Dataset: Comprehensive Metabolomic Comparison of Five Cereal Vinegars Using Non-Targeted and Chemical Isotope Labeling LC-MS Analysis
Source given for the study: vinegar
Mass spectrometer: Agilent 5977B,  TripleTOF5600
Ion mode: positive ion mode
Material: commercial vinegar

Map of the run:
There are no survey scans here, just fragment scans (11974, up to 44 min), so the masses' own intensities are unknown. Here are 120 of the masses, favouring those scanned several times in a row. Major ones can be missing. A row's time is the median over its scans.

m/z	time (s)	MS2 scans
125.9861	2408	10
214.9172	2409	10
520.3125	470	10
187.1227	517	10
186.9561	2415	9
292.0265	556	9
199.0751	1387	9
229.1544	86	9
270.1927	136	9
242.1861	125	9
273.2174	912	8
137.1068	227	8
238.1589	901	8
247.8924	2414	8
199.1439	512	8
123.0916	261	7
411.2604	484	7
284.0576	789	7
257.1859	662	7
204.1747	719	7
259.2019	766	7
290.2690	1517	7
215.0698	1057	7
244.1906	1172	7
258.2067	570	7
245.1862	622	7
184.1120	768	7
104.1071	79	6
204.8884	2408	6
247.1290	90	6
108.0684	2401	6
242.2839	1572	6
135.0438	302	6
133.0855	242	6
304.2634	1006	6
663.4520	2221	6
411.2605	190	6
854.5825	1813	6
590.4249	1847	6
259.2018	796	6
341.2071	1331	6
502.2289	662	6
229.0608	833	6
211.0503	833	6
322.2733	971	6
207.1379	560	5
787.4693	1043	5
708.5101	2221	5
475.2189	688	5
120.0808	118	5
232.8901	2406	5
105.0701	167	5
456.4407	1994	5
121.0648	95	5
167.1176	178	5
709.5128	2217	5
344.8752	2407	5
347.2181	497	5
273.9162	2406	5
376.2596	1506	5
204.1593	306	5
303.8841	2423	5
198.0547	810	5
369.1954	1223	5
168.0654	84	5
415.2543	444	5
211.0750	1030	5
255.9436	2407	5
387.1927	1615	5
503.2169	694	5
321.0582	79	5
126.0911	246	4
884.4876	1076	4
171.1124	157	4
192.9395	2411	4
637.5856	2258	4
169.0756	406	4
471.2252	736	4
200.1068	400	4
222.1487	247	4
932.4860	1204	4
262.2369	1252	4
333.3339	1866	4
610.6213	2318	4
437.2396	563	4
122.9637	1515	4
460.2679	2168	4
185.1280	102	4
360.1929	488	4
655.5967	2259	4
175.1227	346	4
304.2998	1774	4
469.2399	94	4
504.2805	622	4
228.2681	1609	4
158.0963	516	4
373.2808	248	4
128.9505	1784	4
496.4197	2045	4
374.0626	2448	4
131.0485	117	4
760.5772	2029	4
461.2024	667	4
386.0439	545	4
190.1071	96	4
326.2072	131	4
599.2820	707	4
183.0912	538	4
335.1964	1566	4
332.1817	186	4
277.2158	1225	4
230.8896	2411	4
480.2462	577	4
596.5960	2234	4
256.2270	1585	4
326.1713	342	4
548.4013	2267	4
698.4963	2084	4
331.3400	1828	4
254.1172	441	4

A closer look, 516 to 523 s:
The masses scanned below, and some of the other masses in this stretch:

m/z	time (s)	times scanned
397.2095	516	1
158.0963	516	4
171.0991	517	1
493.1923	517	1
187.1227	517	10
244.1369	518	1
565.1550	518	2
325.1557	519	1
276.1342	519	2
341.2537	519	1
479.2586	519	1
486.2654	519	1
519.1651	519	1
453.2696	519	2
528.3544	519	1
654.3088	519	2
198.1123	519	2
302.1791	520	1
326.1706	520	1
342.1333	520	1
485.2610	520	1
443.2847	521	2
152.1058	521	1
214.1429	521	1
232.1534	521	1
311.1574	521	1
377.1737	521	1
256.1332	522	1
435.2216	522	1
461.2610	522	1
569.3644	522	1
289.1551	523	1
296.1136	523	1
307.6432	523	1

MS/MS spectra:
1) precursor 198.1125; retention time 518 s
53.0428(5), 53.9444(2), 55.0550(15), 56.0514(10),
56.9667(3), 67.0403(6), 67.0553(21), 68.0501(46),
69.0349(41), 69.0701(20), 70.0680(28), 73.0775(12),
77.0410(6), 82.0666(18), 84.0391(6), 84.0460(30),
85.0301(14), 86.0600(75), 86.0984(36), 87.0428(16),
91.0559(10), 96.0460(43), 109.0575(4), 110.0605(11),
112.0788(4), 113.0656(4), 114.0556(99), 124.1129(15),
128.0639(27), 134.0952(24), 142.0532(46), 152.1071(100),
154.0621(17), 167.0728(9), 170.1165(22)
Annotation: Ion formula probably C10H16NO3+. The call may need more than this one scan.
Candidates for C10H15NO3 [M+H]+, with the chance of each:
- 11% 5-oxo-1-pent-4-enylpyrrolidine-2-carboxylic acid, C=CCCCN1C(=O)CCC1C(=O)O
- 89% something else
Fragment ions:
- 154.0621 = C8H10O3+•
- 152.1071 = C9H14NO+
- 124.1129 = C8H14N+
- 114.0556 = C5H8NO2+
- 110.0605 = C6H8NO+
- 86.0600 = C4H8NO+
- 69.0701 = C5H9+
- 68.0501 = C4H6N+
- 67.0553 = C5H7+
- 55.0550 = C4H7+

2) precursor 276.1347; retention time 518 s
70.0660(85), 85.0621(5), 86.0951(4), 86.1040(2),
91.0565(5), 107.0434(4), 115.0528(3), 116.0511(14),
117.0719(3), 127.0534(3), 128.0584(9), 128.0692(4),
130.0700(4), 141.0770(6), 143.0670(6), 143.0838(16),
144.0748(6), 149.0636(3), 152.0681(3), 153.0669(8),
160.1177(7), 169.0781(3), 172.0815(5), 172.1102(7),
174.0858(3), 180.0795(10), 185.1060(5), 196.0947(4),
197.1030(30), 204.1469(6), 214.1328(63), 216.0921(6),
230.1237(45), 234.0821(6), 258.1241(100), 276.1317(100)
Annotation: Ranked ion formulas (unconfirmed): C14H18N3O3+ 0.54; C17H19NNaO+ 0.08. Top candidate: [M+H]+ of C14H17N3O3. Assuming C14H18N3O3+: fragments: 258.1241 C14H16N3O2+, 214.1328 C13H16N3+, 153.0669 C7H9N2O2+, 70.0660 C4H8N+. Losses from the precursor: H2O to 258.1241.

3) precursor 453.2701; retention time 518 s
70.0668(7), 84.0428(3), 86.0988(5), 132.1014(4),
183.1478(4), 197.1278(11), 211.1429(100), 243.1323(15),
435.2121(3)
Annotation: Ion formula probably C22H37N4O6+.
Fragment ions:
- 211.1429 = C11H19N2O2+
- 197.1278 = C10H17N2O2+

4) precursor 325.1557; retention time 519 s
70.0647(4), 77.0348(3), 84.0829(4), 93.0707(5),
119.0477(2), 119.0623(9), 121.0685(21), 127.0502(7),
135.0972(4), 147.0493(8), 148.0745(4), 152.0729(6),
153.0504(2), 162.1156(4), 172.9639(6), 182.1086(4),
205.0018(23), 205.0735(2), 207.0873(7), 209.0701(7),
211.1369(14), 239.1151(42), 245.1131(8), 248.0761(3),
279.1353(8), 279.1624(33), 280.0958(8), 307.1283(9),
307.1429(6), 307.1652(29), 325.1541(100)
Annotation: Small ions: 127.0502 C5H7N2O2+, 93.0707 C7H9+, 70.0647 C4H8N+.

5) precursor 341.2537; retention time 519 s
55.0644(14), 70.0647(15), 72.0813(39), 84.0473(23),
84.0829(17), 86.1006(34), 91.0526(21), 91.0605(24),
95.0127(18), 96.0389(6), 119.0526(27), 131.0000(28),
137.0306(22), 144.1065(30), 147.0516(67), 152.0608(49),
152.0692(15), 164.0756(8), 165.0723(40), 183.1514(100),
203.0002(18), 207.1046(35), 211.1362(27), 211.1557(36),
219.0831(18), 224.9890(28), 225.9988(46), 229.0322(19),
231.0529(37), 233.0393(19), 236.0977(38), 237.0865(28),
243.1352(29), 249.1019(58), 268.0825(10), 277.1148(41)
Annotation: Small ions: 95.0127 C5H3O2+, 72.0813 C4H10N+, 70.0647 C4H8N+. Commonly read as 70.0647 (proline immonium), though other structures fit.

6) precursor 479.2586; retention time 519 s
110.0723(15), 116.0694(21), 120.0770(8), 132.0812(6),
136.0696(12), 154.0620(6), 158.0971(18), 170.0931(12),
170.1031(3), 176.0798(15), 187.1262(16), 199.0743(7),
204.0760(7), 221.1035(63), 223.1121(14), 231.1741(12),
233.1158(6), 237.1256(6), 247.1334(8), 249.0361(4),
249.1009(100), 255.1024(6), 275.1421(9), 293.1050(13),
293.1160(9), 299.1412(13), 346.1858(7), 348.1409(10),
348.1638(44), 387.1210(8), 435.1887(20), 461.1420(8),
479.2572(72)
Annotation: Small ions: 158.0971 C11H12N+, 132.0812 C9H10N+.

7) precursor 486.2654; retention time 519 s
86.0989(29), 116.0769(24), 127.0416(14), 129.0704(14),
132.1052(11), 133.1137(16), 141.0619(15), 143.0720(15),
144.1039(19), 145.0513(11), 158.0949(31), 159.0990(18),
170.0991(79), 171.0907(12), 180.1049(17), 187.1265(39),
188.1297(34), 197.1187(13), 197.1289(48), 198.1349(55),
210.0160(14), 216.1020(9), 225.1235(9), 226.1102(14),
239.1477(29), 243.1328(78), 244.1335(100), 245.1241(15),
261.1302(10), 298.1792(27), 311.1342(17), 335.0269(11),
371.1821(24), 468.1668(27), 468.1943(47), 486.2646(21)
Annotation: Ion formula probably C22H37N4O8+. The selected precursor is its M+1 isotope peak.

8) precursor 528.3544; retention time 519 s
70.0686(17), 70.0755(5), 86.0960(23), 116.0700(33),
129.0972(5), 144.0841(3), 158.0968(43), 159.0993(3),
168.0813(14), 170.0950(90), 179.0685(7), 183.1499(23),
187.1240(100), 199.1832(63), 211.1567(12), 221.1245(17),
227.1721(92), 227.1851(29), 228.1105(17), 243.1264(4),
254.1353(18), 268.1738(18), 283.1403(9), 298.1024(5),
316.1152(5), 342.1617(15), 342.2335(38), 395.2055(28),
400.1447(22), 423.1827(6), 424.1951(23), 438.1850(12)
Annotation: Small ions: 158.0968 C11H12N+, 116.0700 C5H10NO2+, 86.0960 C5H12N+. Commonly read as 86.0960 (leucine or isoleucine immonium), though other structures fit.

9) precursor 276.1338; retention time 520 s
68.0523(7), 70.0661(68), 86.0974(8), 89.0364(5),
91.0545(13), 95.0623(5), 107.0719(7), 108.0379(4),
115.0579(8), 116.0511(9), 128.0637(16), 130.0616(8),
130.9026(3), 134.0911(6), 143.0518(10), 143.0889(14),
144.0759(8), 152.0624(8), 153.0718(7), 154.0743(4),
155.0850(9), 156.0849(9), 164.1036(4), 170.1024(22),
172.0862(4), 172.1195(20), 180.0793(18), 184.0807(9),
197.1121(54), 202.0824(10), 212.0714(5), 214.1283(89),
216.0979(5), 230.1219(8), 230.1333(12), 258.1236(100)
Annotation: Ion C14H18N3O3+, likely [M+H]+ of C14H17N3O3; structure open.

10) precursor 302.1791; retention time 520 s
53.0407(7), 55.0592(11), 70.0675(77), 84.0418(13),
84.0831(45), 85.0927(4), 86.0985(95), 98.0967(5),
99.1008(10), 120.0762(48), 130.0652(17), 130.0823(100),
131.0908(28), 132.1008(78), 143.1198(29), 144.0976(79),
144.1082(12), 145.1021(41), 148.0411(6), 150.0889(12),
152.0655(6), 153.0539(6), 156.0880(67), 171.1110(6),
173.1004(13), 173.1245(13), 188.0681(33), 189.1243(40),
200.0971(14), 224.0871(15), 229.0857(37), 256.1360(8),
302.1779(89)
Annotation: Unassigned.

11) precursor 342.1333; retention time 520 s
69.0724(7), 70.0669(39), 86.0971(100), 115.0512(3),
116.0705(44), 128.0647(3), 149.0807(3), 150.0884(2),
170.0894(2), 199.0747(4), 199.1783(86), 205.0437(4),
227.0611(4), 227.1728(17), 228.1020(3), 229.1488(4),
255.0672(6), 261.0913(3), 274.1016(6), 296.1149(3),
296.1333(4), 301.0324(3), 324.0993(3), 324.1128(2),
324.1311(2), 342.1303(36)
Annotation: Small ions: 116.0705 C5H10NO2+, 86.0971 C5H12N+. Commonly read as 86.0971 (leucine or isoleucine immonium), though other structures fit.

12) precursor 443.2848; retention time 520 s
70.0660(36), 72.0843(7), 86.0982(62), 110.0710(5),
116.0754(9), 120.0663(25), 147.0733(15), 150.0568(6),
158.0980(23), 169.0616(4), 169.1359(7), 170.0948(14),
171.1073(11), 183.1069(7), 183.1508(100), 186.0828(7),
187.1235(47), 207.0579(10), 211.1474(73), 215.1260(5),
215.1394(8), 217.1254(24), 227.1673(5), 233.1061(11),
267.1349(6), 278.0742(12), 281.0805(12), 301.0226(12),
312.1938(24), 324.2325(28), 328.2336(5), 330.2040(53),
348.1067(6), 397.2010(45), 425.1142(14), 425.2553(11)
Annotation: Ion formula probably C21H39N4O6+.

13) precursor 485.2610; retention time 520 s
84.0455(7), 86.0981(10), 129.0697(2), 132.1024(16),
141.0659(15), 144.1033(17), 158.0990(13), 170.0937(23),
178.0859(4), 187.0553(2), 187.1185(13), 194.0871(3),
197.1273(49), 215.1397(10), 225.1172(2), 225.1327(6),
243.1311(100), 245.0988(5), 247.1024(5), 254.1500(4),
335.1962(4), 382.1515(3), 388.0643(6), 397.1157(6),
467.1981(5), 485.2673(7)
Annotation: Ion formula probably C22H37N4O8+.
Fragment ions:
- 335.1962 = C18H27N2O4+
- 247.1024 = C8H15N4O5+
- 245.0988 = C6H17N2O8+
- 243.1311 = C6H19N4O6+
- 225.1327 = C9H21O6+
- 215.1397 = C10H19N2O3+
- 187.1185 = C7H15N4O2+
- 141.0659 = C6H9N2O2+
- 132.1024 = C6H14NO2+
- 84.0455 = C4H6NO+

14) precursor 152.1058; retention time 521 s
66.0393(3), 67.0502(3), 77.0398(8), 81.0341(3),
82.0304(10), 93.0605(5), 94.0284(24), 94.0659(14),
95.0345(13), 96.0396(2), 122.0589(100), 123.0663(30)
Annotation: Small ions: 95.0345 C3H3N4+, 94.0659 C6H8N+.

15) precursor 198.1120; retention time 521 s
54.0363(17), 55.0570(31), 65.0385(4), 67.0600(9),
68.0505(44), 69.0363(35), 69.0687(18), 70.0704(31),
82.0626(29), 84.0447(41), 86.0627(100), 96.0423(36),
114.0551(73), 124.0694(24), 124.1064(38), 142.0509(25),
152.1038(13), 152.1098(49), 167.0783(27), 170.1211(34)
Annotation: Losses from the precursor: C4H8 to 142.0509, C5H7NO3 to 69.0687. Small ions: 142.0509 C6H8NO3+, 114.0551 C5H8NO2+, 84.0447 C4H6NO+, 68.0505 C4H6N+. Commonly read as 84.0447 (glutamate or glutamine fragment), though other structures fit.

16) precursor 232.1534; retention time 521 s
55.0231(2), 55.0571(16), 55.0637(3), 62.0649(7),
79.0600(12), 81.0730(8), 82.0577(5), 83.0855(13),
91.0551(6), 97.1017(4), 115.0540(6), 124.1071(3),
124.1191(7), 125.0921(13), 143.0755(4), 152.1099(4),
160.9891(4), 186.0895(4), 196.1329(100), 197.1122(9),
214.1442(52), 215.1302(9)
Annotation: Ion formula probably C11H22NO4+. The call may need more than this one scan.
Fragment ions:
- 214.1442 = C11H20NO3+
- 196.1329 = C11H18NO2+
- 115.0540 = C9H7+
- 97.1017 = C7H13+
- 91.0551 = C7H7+
- 83.0855 = C6H11+

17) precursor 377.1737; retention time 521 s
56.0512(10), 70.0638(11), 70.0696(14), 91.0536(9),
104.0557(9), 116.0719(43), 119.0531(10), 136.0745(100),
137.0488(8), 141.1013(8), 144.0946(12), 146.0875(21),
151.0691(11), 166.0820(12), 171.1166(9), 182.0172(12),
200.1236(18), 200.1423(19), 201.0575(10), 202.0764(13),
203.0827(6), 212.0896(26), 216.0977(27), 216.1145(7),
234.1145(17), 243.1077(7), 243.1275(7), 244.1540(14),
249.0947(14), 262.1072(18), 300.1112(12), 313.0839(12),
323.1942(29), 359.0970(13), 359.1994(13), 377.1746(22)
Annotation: Small ions: 171.1166 C13H15+, 116.0719 C5H10NO2+.

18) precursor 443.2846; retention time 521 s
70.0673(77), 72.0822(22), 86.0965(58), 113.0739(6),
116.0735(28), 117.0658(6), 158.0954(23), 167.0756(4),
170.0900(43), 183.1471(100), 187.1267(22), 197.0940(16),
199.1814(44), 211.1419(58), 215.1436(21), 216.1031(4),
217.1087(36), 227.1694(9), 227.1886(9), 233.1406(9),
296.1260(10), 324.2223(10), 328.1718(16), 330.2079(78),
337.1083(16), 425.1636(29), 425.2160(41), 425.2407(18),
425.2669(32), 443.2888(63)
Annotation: Ion formula probably C21H39N4O6+.

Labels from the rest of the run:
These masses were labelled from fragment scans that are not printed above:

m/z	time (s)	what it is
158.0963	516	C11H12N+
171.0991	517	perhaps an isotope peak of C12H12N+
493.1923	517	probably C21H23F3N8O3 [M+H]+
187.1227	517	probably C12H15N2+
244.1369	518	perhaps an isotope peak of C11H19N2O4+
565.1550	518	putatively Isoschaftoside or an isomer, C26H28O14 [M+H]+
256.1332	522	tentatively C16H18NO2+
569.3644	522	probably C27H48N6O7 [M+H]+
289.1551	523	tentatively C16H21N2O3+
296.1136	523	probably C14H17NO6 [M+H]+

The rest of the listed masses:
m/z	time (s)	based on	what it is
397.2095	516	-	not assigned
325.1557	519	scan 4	not assigned
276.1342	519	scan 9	probably C14H17N3O3 [M+H]+
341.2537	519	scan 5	not assigned
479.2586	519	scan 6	not assigned
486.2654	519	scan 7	perhaps an isotope peak of C22H37N4O8+
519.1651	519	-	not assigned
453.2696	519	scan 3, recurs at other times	tentatively C22H37N4O6+ (perhaps background, or a peak's tail)
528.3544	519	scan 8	not assigned
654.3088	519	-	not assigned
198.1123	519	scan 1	tentatively C10H16NO3+
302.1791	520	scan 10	not assigned
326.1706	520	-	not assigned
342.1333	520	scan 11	not assigned
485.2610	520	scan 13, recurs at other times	tentatively C22H37N4O8+ (perhaps background, or a peak's tail)
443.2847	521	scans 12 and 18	tentatively C21H39N4O6+
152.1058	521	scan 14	not assigned
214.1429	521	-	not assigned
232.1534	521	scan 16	tentatively C11H22NO4+
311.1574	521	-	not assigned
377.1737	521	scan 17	not assigned
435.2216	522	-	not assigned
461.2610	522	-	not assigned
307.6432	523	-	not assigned